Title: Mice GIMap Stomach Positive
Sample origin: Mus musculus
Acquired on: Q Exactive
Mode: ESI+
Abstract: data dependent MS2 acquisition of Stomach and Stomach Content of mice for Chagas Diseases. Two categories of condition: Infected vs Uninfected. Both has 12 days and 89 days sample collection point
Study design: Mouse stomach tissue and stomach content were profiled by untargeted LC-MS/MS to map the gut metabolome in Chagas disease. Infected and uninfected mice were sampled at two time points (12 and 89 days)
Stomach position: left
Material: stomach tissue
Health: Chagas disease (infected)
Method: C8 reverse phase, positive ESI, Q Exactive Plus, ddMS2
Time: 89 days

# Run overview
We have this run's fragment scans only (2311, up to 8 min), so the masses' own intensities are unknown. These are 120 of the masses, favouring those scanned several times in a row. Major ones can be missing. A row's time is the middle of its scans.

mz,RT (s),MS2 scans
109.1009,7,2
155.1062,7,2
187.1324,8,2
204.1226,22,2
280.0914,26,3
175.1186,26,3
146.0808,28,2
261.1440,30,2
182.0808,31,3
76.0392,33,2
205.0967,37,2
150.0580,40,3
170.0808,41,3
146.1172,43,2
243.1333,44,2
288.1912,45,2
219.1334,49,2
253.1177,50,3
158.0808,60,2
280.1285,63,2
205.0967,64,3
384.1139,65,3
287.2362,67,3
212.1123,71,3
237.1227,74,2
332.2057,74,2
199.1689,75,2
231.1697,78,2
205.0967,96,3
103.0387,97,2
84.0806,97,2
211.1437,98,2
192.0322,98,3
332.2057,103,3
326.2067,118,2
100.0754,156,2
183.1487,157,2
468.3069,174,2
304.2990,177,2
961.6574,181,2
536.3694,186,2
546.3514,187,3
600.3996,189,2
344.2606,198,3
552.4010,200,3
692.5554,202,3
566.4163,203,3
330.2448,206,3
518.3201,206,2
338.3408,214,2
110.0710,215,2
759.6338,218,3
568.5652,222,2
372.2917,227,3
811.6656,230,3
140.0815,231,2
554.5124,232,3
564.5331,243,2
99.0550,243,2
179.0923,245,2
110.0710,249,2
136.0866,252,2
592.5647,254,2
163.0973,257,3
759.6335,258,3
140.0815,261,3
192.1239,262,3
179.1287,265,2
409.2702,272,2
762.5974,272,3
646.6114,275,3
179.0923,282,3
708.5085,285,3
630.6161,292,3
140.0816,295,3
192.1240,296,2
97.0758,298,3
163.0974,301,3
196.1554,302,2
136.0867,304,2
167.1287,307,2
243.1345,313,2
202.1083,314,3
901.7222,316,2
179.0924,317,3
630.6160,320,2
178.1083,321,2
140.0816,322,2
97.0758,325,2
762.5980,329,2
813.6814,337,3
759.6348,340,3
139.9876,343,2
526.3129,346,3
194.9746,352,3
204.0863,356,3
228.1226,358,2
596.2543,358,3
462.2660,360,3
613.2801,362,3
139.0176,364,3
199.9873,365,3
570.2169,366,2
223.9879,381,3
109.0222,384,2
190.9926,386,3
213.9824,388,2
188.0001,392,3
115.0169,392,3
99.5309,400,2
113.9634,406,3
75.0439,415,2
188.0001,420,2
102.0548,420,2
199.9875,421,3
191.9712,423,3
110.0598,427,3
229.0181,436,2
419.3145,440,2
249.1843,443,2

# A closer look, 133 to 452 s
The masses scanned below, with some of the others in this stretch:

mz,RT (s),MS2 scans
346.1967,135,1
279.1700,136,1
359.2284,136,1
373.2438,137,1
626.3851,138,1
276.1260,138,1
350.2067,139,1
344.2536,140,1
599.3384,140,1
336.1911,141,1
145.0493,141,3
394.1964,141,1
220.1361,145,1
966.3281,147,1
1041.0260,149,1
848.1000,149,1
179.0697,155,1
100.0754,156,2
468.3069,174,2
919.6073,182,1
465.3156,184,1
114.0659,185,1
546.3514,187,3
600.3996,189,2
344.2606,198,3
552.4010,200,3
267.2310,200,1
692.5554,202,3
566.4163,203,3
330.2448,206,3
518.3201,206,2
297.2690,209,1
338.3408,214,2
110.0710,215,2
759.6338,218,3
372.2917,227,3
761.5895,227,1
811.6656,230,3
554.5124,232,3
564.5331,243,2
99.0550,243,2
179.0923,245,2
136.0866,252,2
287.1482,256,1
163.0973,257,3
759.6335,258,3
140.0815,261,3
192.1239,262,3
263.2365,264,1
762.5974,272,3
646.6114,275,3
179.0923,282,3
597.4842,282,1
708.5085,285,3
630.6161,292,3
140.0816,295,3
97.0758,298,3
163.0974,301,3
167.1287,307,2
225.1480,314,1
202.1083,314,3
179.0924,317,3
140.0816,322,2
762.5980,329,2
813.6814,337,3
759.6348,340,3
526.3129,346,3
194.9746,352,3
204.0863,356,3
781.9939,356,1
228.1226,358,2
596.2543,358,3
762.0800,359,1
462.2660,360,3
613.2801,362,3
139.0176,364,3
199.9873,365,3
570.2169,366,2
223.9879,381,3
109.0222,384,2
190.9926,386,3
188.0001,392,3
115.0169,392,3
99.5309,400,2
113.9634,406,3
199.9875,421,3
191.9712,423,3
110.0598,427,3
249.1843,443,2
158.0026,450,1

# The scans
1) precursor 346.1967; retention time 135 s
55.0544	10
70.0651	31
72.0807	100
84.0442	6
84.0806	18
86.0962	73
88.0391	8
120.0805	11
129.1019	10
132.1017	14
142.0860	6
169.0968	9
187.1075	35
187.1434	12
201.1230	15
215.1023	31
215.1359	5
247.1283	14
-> Likely formula C15H27N3O6 ([M+H]+, ion C15H28N3O6+).
Possible structures for C15H27N3O6 [M+H]+ (probability):
  Val-Asp-Ile, CCC(C)C(NC(=O)C(CC(=O)O)NC(=O)C(N)C(C)C)C(=O)O, p=9%
  Val-Asp-Leu, CC(C)CC(NC(=O)C(CC(=O)O)NC(=O)C(N)C(C)C)C(=O)O, p=7%
  something else, p=84%
Assigned peaks:
  m/z 55.0544 C4H7+
  m/z 70.0651 C4H8N+
  m/z 72.0807 C4H10N+
  m/z 84.0442 C4H6NO+
  m/z 84.0806 C5H10N+
  m/z 86.0962 C5H12N+
  m/z 88.0391 C3H6NO2+
  m/z 120.0805 C8H10N+
  m/z 129.1019 C6H13N2O+
  m/z 132.1017 C6H14NO2+
  m/z 142.0860 C7H12NO2+
  m/z 169.0968 C8H13N2O2+ loss of C7H15NO4
  m/z 187.1075 C8H15N2O3+ loss of C7H13NO3
  m/z 187.1434 C9H19N2O2+ loss of C6H9NO4
  m/z 201.1230 C9H17N2O3+ loss of C6H11NO3
  m/z 215.1023 C9H15N2O4+ loss of C6H13NO2
  m/z 247.1283 C10H19N2O5+ loss of C5H9NO

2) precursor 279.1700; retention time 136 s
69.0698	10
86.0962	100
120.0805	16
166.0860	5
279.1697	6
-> Tentatively H-Leu-Phe-OH, CC(C)CC(N)C(=O)NC(Cc1ccccc1)C(=O)O or a related isomer (C15H22N2O3, [M+H]+).
Assigned peaks:
  m/z 69.0698 C5H9+
  m/z 86.0962 C5H12N+ loss of C10H11NO3
  m/z 120.0805 C8H10N+ loss of C7H13NO3
  m/z 166.0860 C9H12NO2+ loss of C6H11NO
  m/z 279.1697 precursor

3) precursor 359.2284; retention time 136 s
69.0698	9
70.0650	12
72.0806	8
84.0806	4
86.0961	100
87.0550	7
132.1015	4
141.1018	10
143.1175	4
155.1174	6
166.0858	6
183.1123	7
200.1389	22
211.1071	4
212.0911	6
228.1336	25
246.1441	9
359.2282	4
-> Tentatively Leu-Asn-Ile, CCC(C)C(NC(=O)C(CC(N)=O)NC(=O)C(N)CC(C)C)C(=O)O or a related isomer (C16H30N4O5, [M+H]+).
Possible structures for C16H30N4O5 [M+H]+ (probability):
  Leu-Asn-Ile, CCC(C)C(NC(=O)C(CC(N)=O)NC(=O)C(N)CC(C)C)C(=O)O, p=17%
  Ile-Asn-Ile, CCC(C)C(N)C(=O)NC(CC(N)=O)C(=O)NC(C(=O)O)C(C)CC, p=12%
  Ile-Asn-Leu, CCC(C)C(N)C(=O)NC(CC(N)=O)C(=O)NC(CC(C)C)C(=O)O, p=7%
  Leu-Asn-Leu, CC(C)CC(N)C(=O)NC(CC(N)=O)C(=O)NC(CC(C)C)C(=O)O, p=6%
  something else, p=58%
Assigned peaks:
  m/z 69.0698 C5H9+
  m/z 70.0650 C4H8N+
  m/z 72.0806 C4H10N+
  m/z 84.0806 C5H10N+
  m/z 86.0961 C5H12N+
  m/z 87.0550 C3H7N2O+
  m/z 132.1015 C6H14NO2+
  m/z 141.1018 C7H13N2O+
  m/z 143.1175 C7H15N2O+
  m/z 155.1174 C8H15N2O+
  m/z 166.0858 C9H12NO2+ loss of C7H19N3O3
  m/z 183.1123 C9H15N2O2+ loss of C7H16N2O3
  m/z 200.1389 C9H18N3O2+ loss of C7H13NO3
  m/z 212.0911 C10H14NO4+ loss of C6H17N3O
  m/z 228.1336 C10H18N3O3+ loss of C6H13NO2
  m/z 246.1441 C10H20N3O4+ loss of C6H11NO
  m/z 359.2282 precursor

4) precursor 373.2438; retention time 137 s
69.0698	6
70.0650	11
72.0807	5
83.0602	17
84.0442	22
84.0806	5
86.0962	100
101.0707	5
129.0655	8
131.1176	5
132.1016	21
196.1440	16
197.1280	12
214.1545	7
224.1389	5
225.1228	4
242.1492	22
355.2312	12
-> Likely formula C17H32N4O5 ([M+H]+, ion C17H33N4O5+).
Possible structures for C17H32N4O5 [M+H]+ (probability):
  Gln-Ile-Leu, CCC(C)C(NC(=O)C(N)CCC(N)=O)C(=O)NC(CC(C)C)C(=O)O, p=8%
  Gln-Leu-Ile, CCC(C)C(NC(=O)C(CC(C)C)NC(=O)C(N)CCC(N)=O)C(=O)O, p=5%
  Gln-Leu-Leu, CC(C)CC(NC(=O)C(CC(C)C)NC(=O)C(N)CCC(N)=O)C(=O)O, p=5%
  something else, p=82%
Assigned peaks:
  m/z 69.0698 C5H9+
  m/z 70.0650 C4H8N+
  m/z 72.0807 C4H10N+
  m/z 83.0602 C4H7N2+
  m/z 84.0442 C4H6NO+
  m/z 84.0806 C5H10N+
  m/z 86.0962 C5H12N+
  m/z 101.0707 C4H9N2O+
  m/z 129.0655 C5H9N2O2+
  m/z 131.1176 C6H15N2O+
  m/z 132.1016 C6H14NO2+
  m/z 196.1440 C10H18N3O+ loss of C7H15NO4
  m/z 197.1280 C10H17N2O2+ loss of C7H16N2O3
  m/z 214.1545 C10H20N3O2+ loss of C7H13NO3
  m/z 224.1389 C11H18N3O2+ loss of C6H15NO3
  m/z 225.1228 C11H17N2O3+ loss of C6H16N2O2
  m/z 242.1492 C11H20N3O3+ loss of C6H13NO2

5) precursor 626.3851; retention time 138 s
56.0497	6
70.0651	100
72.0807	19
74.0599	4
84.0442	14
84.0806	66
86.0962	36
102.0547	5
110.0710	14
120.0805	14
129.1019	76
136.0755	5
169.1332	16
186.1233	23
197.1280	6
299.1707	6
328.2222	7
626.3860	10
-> Tentative composition C29H52N7O8+. This scan alone may not settle the call.
Assigned peaks:
  m/z 56.0497 C3H6N+
  m/z 70.0651 C4H8N+
  m/z 72.0807 C4H10N+
  m/z 84.0442 C4H6NO+
  m/z 84.0806 C5H10N+
  m/z 86.0962 C5H12N+
  m/z 102.0547 C4H8NO2+
  m/z 110.0710 C5H8N3+
  m/z 120.0805 C8H10N+
  m/z 129.1019 C6H13N2O+
  m/z 136.0755 C8H10NO+
  m/z 169.1332 C9H17N2O+
  m/z 186.1233 C8H16N3O2+
  m/z 197.1280 C10H17N2O2+
  m/z 299.1707 C13H23N4O4+
  m/z 328.2222 C16H30N3O4+
  m/z 626.3860 precursor

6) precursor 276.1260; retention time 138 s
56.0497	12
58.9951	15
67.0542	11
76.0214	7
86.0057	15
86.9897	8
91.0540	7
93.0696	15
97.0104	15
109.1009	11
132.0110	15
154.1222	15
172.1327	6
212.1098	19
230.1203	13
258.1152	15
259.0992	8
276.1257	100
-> Tentatively 2-(7-carboxyheptyl)-1,3-thiazolidine-4-carboxylic acid, O=C(O)CCCCCCCC1NC(C(=O)O)CS1 (C12H21NO4S, [M+H]+). Class: Carboxylic acids and derivatives.
Possible structures for C12H21NO4S [M+H]+ (probability):
  2-(7-carboxyheptyl)-1,3-thiazolidine-4-carboxylic acid, O=C(O)CCCCCCCC1NC(C(=O)O)CS1, p=68%
  something else, p=32%
Assigned peaks:
  m/z 56.0497 C3H6N+
  m/z 58.9951 C2H3S+
  m/z 67.0542 C5H7+
  m/z 76.0214 C2H6NS+
  m/z 86.0057 C3H4NS+ loss of C9H18O4
  m/z 86.9897 C3H3OS+ loss of C9H19NO3
  m/z 91.0540 C7H7+
  m/z 93.0696 C7H9+ loss of C5H13NO4S
  m/z 97.0104 C5H5S+ loss of C7H17NO4
  m/z 109.1009 C8H13+ loss of C4H9NO4S
  m/z 132.0110 C4H6NO2S+ loss of C8H16O2
  m/z 154.1222 C9H16NO+ loss of C3H6O3S
  m/z 172.1327 C9H18NO2+ loss of C3H4O2S
  m/z 212.1098 C11H18NOS+ loss of CH2O2 + H2O
  m/z 230.1203 C11H20NO2S+ loss of CH2O2
  m/z 258.1152 C12H20NO3S+ loss of H2O
  m/z 259.0992 C12H19O4S+ loss of NH3
  m/z 276.1257 precursor

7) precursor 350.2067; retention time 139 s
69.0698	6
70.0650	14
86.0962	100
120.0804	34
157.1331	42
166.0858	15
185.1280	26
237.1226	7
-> [M+H]+ of C18H27N3O4; probably Ile-Ala-Phe, CCC(C)C(N)C(=O)NC(C)C(=O)NC(Cc1ccccc1)C(=O)O or a near isomer. Class: Polypeptides.
Assigned peaks:
  m/z 69.0698 C5H9+
  m/z 70.0650 C4H8N+
  m/z 86.0962 C5H12N+
  m/z 120.0804 C8H10N+
  m/z 157.1331 C8H17N2O+ loss of C10H11NO3
  m/z 166.0858 C9H12NO2+ loss of C9H16N2O2
  m/z 185.1280 C9H17N2O2+ loss of C9H11NO2
  m/z 237.1226 C12H17N2O3+ loss of C6H11NO

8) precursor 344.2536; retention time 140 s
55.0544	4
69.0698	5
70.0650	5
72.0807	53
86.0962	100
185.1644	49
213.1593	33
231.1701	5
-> Likely formula C17H33N3O4 ([M+H]+, ion C17H34N3O4+).
Possible structures for C17H33N3O4 [M+H]+ (probability):
  Val-Ile-Ile, CCC(C)C(NC(=O)C(NC(=O)C(N)C(C)C)C(C)CC)C(=O)O, p=6%
  Val-Ile-Leu, CCC(C)C(NC(=O)C(N)C(C)C)C(=O)NC(CC(C)C)C(=O)O, p=4%
  Val-Leu-Ile, CCC(C)C(NC(=O)C(CC(C)C)NC(=O)C(N)C(C)C)C(=O)O, p=3%
  something else, p=87%
Assigned peaks:
  m/z 69.0698 C5H9+
  m/z 70.0650 C4H8N+
  m/z 72.0807 C4H10N+
  m/z 86.0962 C5H12N+
  m/z 185.1644 C10H21N2O+ loss of C7H13NO3
  m/z 213.1593 C11H21N2O2+ loss of C6H13NO2
  m/z 231.1701 C11H23N2O3+ loss of C6H11NO

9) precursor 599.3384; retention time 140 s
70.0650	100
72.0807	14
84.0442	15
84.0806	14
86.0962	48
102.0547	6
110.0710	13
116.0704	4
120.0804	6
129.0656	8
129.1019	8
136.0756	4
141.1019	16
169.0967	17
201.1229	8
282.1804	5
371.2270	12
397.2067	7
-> Likely formula C27H46N6O9 ([M+H]+, ion C27H47N6O9+). This scan alone may not settle the call.
Assigned peaks:
  m/z 70.0650 C4H8N+
  m/z 72.0807 C4H10N+
  m/z 84.0442 C4H6NO+
  m/z 84.0806 C5H10N+
  m/z 86.0962 C5H12N+
  m/z 102.0547 C4H8NO2+
  m/z 110.0710 C5H8N3+
  m/z 120.0804 C8H10N+
  m/z 129.0656 C5H9N2O2+
  m/z 129.1019 C6H13N2O+
  m/z 141.1019 C7H13N2O+
  m/z 169.0967 C8H13N2O2+
  m/z 201.1229 C9H17N2O3+
  m/z 282.1804 C14H24N3O3+
  m/z 397.2067 C18H29N4O6+

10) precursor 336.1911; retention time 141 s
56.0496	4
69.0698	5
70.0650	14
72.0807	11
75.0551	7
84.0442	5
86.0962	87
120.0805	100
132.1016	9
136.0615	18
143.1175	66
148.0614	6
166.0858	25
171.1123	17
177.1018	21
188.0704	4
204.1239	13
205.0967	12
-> Tentatively Gly-Leu-Phe, CC(C)CC(NC(=O)CN)C(=O)NC(Cc1ccccc1)C(=O)O or a related isomer (C17H25N3O4, [M+H]+).
Possible structures for C17H25N3O4 [M+H]+ (probability):
  Gly-Leu-Phe, CC(C)CC(NC(=O)CN)C(=O)NC(Cc1ccccc1)C(=O)O, p=29%
  Gly-Phe-Leu, CC(C)CC(NC(=O)C(Cc1ccccc1)NC(=O)CN)C(=O)O, p=5%
  Gly-Phe-Ile, CCC(C)C(NC(=O)C(Cc1ccccc1)NC(=O)CN)C(=O)O, p=5%
  Gly-Ile-Phe, CCC(C)C(NC(=O)CN)C(=O)NC(Cc1ccccc1)C(=O)O, p=5%
  something else, p=56%
Assigned peaks:
  m/z 69.0698 C5H9+
  m/z 70.0650 C4H8N+
  m/z 72.0807 C4H10N+
  m/z 75.0551 C2H7N2O+
  m/z 84.0442 C4H6NO+
  m/z 86.0962 C5H12N+
  m/z 120.0805 C8H10N+
  m/z 132.1016 C6H14NO2+
  m/z 143.1175 C7H15N2O+ loss of C10H11NO3
  m/z 166.0858 C9H12NO2+ loss of C8H14N2O2
  m/z 171.1123 C8H15N2O2+ loss of C9H11NO2
  m/z 177.1018 C10H13N2O+ loss of C7H13NO3
  m/z 188.0704 C11H10NO2+ loss of C6H16N2O2
  m/z 205.0967 C11H13N2O2+ loss of C6H13NO2

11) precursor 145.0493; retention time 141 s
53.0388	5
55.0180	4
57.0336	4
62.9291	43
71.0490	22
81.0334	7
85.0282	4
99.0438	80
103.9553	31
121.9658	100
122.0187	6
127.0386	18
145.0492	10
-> The ion is C6H9O4+. Much of the strong signal is not assigned to this ion.

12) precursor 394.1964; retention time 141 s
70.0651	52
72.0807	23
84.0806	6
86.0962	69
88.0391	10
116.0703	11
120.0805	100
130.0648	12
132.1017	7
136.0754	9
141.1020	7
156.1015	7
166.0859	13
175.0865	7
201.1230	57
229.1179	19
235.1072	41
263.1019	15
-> Likely formula C19H27N3O6 ([M+H]+, ion C19H28N3O6+). Class: Polypeptides.
Possible structures for C19H27N3O6 [M+H]+ (probability):
  Asp-Phe-Ile, CCC(C)C(NC(=O)C(Cc1ccccc1)NC(=O)C(N)CC(=O)O)C(=O)O, p=17%
  Asp-Ile-Phe, CCC(C)C(NC(=O)C(N)CC(=O)O)C(=O)NC(Cc1ccccc1)C(=O)O, p=4%
  something else, p=79%
Assigned peaks:
  m/z 70.0651 C4H8N+
  m/z 72.0807 C4H10N+
  m/z 84.0806 C5H10N+
  m/z 86.0962 C5H12N+
  m/z 88.0391 C3H6NO2+
  m/z 116.0703 C5H10NO2+
  m/z 120.0805 C8H10N+
  m/z 130.0648 C9H8N+
  m/z 132.1017 C6H14NO2+
  m/z 136.0754 C8H10NO+
  m/z 141.1020 C7H13N2O+
  m/z 156.1015 C8H14NO2+
  m/z 166.0859 C9H12NO2+
  m/z 175.0865 C10H11N2O+
  m/z 201.1230 C9H17N2O3+ loss of C10H11NO3
  m/z 229.1179 C10H17N2O4+ loss of C9H11NO2
  m/z 235.1072 C12H15N2O3+ loss of C7H13NO3
  m/z 263.1019 C13H15N2O4+ loss of C6H13NO2

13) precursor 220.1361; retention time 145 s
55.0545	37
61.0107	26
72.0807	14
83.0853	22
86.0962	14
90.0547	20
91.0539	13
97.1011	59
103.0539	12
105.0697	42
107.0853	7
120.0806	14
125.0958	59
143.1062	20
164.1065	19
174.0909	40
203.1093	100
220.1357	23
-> The ion is C10H22NO2S+. This scan alone may not settle the call.
Assigned peaks:
  m/z 55.0545 C4H7+ loss of C6H15NO2S
  m/z 61.0107 C2H5S+ loss of C8H17NO2
  m/z 72.0807 C4H10N+ loss of C6H12O2S
  m/z 83.0853 C6H11+ loss of C4H11NO2S
  m/z 86.0962 C5H12N+ loss of C5H10O2S
  m/z 90.0547 C3H8NO2+ loss of C7H14S
  m/z 91.0539 C7H7+
  m/z 97.1011 C7H13+ loss of C3H9NO2S
  m/z 103.0539 C8H7+
  m/z 105.0697 C8H9+
  m/z 107.0853 C8H11+
  m/z 120.0806 C8H10N+
  m/z 125.0958 C8H13O+
  m/z 143.1062 C8H15O2+ loss of C2H7NS
  m/z 203.1093 C10H19O2S+ loss of NH3
  m/z 220.1357 precursor

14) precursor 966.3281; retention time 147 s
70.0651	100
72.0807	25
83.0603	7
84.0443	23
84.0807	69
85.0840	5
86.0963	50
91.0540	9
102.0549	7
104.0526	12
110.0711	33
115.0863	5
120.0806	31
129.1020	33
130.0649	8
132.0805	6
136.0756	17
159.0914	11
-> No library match. Formula: undetermined. Fragments with one fitting formula: 159.0914 C10H11N2+, 136.0756 C8H10NO+, 132.0805 C9H10N+, 130.0649 C9H8N+, 129.1020 C6H13N2O+, 120.0806 C8H10N+, 115.0863 C5H11N2O+, 110.0711 C5H8N3+, 102.0549 C4H8NO2+, 91.0540 C7H7+, 86.0963 C5H12N+, 84.0807 C5H10N+, 84.0443 C4H6NO+, 83.0603 C4H7N2+, 72.0807 C4H10N+, 70.0651 C4H8N+. Possible markers: 136.0756 (tyrosine immonium), 120.0806 (phenylalanine immonium), 110.0711 (histidine immonium).

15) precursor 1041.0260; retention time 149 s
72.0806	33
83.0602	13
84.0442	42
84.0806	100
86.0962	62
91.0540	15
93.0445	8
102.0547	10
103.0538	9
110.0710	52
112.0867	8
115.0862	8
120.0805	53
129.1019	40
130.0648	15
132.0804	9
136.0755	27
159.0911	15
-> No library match. Formula: undetermined. Fragments with one fitting formula: 159.0911 C10H11N2+, 136.0755 C8H10NO+, 132.0804 C9H10N+, 130.0648 C9H8N+, 129.1019 C6H13N2O+, 120.0805 C8H10N+, 115.0862 C5H11N2O+, 112.0867 C5H10N3+, 110.0710 C5H8N3+, 103.0538 C8H7+, 102.0547 C4H8NO2+, 93.0445 C5H5N2+, 91.0540 C7H7+, 86.0962 C5H12N+, 84.0806 C5H10N+, 84.0442 C4H6NO+, 83.0602 C4H7N2+, 72.0806 C4H10N+. Possible markers: 159.0911 (tryptophan immonium), 136.0755 (tyrosine immonium), 120.0805 (phenylalanine immonium).

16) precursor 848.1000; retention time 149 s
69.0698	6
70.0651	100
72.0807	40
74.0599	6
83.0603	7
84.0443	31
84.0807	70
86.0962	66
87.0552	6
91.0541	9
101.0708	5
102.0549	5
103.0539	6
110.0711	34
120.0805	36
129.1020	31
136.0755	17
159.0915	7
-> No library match. Formula: undetermined. Fragments with one fitting formula: 159.0915 C10H11N2+, 136.0755 C8H10NO+, 129.1020 C6H13N2O+, 120.0805 C8H10N+, 110.0711 C5H8N3+, 103.0539 C8H7+, 102.0549 C4H8NO2+, 101.0708 C4H9N2O+, 91.0541 C7H7+, 87.0552 C3H7N2O+, 86.0962 C5H12N+, 84.0807 C5H10N+, 84.0443 C4H6NO+, 83.0603 C4H7N2+, 74.0599 C3H8NO+, 72.0807 C4H10N+, 70.0651 C4H8N+, 69.0698 C5H9+. Possible markers: 136.0755 (tyrosine immonium), 120.0805 (phenylalanine immonium), 110.0711 (histidine immonium).

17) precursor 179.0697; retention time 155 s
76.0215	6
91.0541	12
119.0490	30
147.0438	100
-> Tentatively Methyl 4-hydroxycinnamate, COC(=O)C=Cc1ccc(O)cc1 (C10H10O3, [M+H]+).
Possible structures for C10H10O3 [M+H]+ (probability):
  Methyl 4-hydroxycinnamate, COC(=O)C=Cc1ccc(O)cc1, p=66%
  methyl (2E)-3-(3-hydroxyphenyl)acrylate, COC(=O)C=Cc1cccc(O)c1, p=4%
  something else, p=30%
Assigned peaks:
  m/z 91.0541 C7H7+ loss of C3H4O3
  m/z 119.0490 C8H7O+ loss of C2H4O2
  m/z 147.0438 C9H7O2+ loss of CH4O

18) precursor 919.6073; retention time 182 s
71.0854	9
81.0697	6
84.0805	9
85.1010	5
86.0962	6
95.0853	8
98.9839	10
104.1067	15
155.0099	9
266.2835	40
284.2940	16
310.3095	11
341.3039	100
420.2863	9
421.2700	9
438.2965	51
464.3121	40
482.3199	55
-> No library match. Formula: undetermined. Fragments with one fitting formula: 104.1067 C5H14NO+, 95.0853 C7H11+, 86.0962 C5H12N+, 85.1010 C6H13+, 84.0805 C5H10N+, 81.0697 C6H9+, 71.0854 C5H11+. Possible markers: 104.1067 (choline).

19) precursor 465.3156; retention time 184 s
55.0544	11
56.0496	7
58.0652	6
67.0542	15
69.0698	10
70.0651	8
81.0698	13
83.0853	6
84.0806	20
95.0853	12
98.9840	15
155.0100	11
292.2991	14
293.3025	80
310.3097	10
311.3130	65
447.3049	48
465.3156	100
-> Tentative composition C23H47NO6P+. The selected precursor is its M+1 isotope peak.

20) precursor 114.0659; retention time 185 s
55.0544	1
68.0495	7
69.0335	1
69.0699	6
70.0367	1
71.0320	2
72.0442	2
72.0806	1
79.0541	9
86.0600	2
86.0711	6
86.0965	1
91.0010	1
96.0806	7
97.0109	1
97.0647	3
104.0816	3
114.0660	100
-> The ion is C4H8N3O+. This scan alone may not settle the call.

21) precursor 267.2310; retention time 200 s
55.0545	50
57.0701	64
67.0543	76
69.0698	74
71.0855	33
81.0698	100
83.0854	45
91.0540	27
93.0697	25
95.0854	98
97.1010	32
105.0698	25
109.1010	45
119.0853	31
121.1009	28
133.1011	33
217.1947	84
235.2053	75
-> The ion is C17H31O2+.
Assigned peaks:
  m/z 55.0545 C4H7+
  m/z 57.0701 C4H9+
  m/z 67.0543 C5H7+
  m/z 69.0698 C5H9+ loss of C12H22O2
  m/z 71.0855 C5H11+ loss of C12H20O2
  m/z 81.0698 C6H9+ loss of C11H22O2
  m/z 83.0854 C6H11+ loss of C11H20O2
  m/z 91.0540 C7H7+
  m/z 93.0697 C7H9+ loss of C10H22O2
  m/z 95.0854 C7H11+ loss of C10H20O2
  m/z 97.1010 C7H13+ loss of C10H18O2
  m/z 105.0698 C8H9+
  m/z 109.1010 C8H13+ loss of C9H18O2
  m/z 119.0853 C9H11+
  m/z 121.1009 C9H13+ loss of C8H18O2
  m/z 133.1011 C10H13+
  m/z 217.1947 C16H25+
  m/z 235.2053 C16H27O+ loss of CH4O

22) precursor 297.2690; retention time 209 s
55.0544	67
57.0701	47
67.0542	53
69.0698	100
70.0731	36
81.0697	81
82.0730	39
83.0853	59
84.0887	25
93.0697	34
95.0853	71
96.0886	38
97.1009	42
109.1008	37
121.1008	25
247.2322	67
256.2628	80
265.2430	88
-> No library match. Formula: undetermined. Losses from the precursor: CH4O to 265.2430. Fragments with one fitting formula: 97.1009 C7H13+, 95.0853 C7H11+, 93.0697 C7H9+, 83.0853 C6H11+, 81.0697 C6H9+, 69.0698 C5H9+, 67.0542 C5H7+, 57.0701 C4H9+, 55.0544 C4H7+.

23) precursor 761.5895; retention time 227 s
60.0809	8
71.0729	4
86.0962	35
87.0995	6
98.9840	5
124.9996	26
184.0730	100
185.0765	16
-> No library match. Formula: undetermined. Fragments with one fitting formula: 86.0962 C5H12N+, 60.0809 C3H10N+.

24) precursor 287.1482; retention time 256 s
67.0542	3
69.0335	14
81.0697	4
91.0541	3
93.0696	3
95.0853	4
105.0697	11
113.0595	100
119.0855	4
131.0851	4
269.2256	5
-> Tentatively C=C(C)C(=O)OCCOCCOCCOC(=O)C(=C)C or a related isomer (C14H22O6, [M+H]+).
Possible structures for C14H22O6 [M+H]+ (probability):
  C=C(C)C(=O)OCCOCCOCCOC(=O)C(=C)C, p=43%
  something else, p=57%
Assigned peaks:
  m/z 69.0335 C4H5O+
  m/z 81.0697 C6H9+
  m/z 95.0853 C7H11+ loss of C7H12O6
  m/z 105.0697 C8H9+ loss of C6H14O6
  m/z 113.0595 C6H9O2+ loss of C8H14O4
  m/z 119.0855 C9H11+ loss of C5H12O6
  m/z 131.0851 C10H11+

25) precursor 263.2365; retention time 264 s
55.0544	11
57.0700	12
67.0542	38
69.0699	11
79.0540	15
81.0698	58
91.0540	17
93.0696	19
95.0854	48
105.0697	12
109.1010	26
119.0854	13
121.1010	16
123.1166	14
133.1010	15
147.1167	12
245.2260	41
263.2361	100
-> The ion is C18H31O+. Class: Fatty Acyls.
Assigned peaks:
  m/z 55.0544 C4H7+
  m/z 57.0700 C4H9+
  m/z 67.0542 C5H7+ loss of C13H24O
  m/z 69.0699 C5H9+ loss of C13H22O
  m/z 79.0540 C6H7+ loss of C12H24O
  m/z 81.0698 C6H9+ loss of C12H22O
  m/z 91.0540 C7H7+ loss of C11H24O
  m/z 93.0696 C7H9+ loss of C11H22O
  m/z 95.0854 C7H11+ loss of C11H20O
  m/z 105.0697 C8H9+ loss of C10H22O
  m/z 109.1010 C8H13+ loss of C10H18O
  m/z 119.0854 C9H11+ loss of C9H20O
  m/z 121.1010 C9H13+ loss of C9H18O
  m/z 123.1166 C9H15+ loss of C9H16O
  m/z 133.1010 C10H13+ loss of C8H18O
  m/z 147.1167 C11H15+ loss of C7H16O
  m/z 245.2260 C18H29+ loss of H2O
  m/z 263.2361 precursor

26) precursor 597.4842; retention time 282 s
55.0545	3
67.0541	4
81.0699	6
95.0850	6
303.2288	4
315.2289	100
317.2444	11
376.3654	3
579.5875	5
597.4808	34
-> Likely formula C37H66O4 ([M+Na]+, ion C37H66NaO4+).
Assigned peaks:
  m/z 81.0699 C6H9+
  m/z 95.0850 C7H11+
  m/z 315.2289 C19H32NaO2+
  m/z 317.2444 C19H34NaO2+
  m/z 597.4808 precursor

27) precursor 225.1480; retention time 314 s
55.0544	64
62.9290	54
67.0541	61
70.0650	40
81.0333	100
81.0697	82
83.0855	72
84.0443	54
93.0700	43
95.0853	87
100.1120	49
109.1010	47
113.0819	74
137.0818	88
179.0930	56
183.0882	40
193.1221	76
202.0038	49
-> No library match. Formula: undetermined. Losses from the precursor: CH4O to 193.1221. Fragments with one fitting formula: 109.1010 C8H13+, 100.1120 C6H14N+, 95.0853 C7H11+, 93.0700 C7H9+, 83.0855 C6H11+, 81.0697 C6H9+, 81.0333 C5H5O+, 67.0541 C5H7+, 55.0544 C4H7+.

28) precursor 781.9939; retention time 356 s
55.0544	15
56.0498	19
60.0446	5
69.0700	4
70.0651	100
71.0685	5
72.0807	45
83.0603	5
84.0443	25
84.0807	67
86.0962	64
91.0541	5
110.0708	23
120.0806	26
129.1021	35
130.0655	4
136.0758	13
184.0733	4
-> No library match. Formula: undetermined. Fragments with one fitting formula: 136.0758 C8H10NO+, 129.1021 C6H13N2O+, 120.0806 C8H10N+, 110.0708 C5H8N3+, 86.0962 C5H12N+, 84.0807 C5H10N+, 84.0443 C4H6NO+, 83.0603 C4H7N2+, 72.0807 C4H10N+, 70.0651 C4H8N+, 56.0498 C3H6N+, 55.0544 C4H7+. Possible markers: 120.0806 (phenylalanine immonium), 110.0708 (histidine immonium), 84.0807 (lysine or pipecolate immonium).

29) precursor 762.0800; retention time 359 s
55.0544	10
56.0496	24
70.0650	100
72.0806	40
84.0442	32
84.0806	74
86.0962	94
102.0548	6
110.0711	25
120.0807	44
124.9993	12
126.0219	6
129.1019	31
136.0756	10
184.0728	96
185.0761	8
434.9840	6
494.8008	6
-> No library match. Formula: undetermined. Fragments with one fitting formula: 136.0756 C8H10NO+, 129.1019 C6H13N2O+, 120.0807 C8H10N+, 110.0711 C5H8N3+, 102.0548 C4H8NO2+, 86.0962 C5H12N+, 84.0806 C5H10N+, 84.0442 C4H6NO+, 72.0806 C4H10N+, 70.0650 C4H8N+, 56.0496 C3H6N+, 55.0544 C4H7+. Possible markers: 120.0807 (phenylalanine immonium), 110.0711 (histidine immonium), 84.0806 (lysine or pipecolate immonium).

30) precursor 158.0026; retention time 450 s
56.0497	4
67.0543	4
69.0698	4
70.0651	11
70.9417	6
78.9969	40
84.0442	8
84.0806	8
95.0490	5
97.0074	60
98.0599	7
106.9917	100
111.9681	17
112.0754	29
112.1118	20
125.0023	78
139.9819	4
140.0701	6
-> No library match. Formula: undetermined.

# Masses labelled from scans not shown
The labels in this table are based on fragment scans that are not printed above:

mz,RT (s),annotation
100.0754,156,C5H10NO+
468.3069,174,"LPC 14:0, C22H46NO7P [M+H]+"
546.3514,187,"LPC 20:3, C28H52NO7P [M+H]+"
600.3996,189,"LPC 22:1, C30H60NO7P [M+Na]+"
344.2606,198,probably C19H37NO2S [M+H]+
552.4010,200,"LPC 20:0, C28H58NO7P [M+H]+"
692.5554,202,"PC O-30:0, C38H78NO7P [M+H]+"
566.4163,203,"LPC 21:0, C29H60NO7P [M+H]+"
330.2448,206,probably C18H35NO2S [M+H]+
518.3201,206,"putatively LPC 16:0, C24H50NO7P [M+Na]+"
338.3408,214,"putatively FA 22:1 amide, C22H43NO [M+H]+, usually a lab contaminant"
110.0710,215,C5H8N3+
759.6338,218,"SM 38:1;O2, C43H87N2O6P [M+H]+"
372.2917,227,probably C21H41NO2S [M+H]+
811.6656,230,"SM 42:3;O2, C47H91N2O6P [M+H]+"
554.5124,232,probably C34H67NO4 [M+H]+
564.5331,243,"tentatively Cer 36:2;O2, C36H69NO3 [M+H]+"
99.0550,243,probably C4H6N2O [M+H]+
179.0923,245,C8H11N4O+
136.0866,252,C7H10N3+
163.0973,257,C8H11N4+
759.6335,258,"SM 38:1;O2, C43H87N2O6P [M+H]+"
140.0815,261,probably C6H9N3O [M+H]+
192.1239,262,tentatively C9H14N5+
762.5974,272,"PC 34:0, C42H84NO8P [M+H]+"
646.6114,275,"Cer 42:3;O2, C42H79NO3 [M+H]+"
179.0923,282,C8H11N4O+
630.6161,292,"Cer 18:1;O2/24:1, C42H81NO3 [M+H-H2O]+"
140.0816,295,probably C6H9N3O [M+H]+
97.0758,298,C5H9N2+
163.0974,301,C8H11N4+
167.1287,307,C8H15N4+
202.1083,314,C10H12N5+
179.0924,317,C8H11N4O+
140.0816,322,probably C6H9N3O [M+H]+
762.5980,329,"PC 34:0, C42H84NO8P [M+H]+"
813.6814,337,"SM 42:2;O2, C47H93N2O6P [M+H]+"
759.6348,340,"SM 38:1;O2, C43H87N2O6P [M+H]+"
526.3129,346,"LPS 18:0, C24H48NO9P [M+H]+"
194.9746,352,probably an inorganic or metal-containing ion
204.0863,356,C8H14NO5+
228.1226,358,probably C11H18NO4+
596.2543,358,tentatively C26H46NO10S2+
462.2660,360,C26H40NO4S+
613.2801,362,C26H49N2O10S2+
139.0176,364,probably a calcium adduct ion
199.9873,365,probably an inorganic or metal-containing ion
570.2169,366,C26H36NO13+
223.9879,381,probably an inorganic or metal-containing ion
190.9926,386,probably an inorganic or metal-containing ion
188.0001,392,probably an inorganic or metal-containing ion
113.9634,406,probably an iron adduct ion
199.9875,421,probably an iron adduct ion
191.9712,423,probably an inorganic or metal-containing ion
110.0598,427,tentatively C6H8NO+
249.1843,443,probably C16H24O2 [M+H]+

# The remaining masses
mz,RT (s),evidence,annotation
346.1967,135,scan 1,probably C15H27N3O6 [M+H]+
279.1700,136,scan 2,"tentatively H-Leu-Phe-OH or an isomer, C15H22N2O3 [M+H]+"
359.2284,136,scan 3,"tentatively Leu-Asn-Ile or an isomer, C16H30N4O5 [M+H]+"
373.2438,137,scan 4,probably C17H32N4O5 [M+H]+
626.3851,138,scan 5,tentatively C29H52N7O8+
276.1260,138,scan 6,"tentatively 2-(7-carboxyheptyl)-1,3-thiazolidine-4-carboxylic acid, C12H21NO4S [M+H]+"
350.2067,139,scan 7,"likely Ile-Ala-Phe or an isomer, C18H27N3O4 [M+H]+"
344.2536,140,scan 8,probably C17H33N3O4 [M+H]+
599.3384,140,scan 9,probably C27H46N6O9 [M+H]+
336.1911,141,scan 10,"tentatively Gly-Leu-Phe or an isomer, C17H25N3O4 [M+H]+"
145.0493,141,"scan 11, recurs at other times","probably C6H9O4+ (the spectrum may be mixed) (perhaps background, or a peak's tail)"
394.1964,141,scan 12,probably C19H27N3O6 [M+H]+
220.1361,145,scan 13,probably C10H22NO2S+
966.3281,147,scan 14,no label
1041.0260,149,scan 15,no label
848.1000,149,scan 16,no label
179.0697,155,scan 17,"tentatively Methyl 4-hydroxycinnamate, C10H10O3 [M+H]+"
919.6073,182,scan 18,no label
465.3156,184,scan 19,perhaps an isotope peak of C23H47NO6P+
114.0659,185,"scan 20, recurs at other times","probably C4H8N3O+ (perhaps background, or a peak's tail)"
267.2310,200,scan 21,C17H31O2+
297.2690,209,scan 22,no label
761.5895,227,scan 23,no label
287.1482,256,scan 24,"tentatively C=C(C)C(=O)OCCOCCOCCOC(=O)C(=C)C or an isomer, C14H22O6 [M+H]+, usually a lab contaminant"
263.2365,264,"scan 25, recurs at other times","C18H31O+ (perhaps background, or a peak's tail)"
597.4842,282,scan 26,probably C37H66O4 [M+Na]+
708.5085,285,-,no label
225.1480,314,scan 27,no label
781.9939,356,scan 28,no label
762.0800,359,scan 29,no label
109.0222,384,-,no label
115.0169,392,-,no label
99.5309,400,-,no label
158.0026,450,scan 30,no label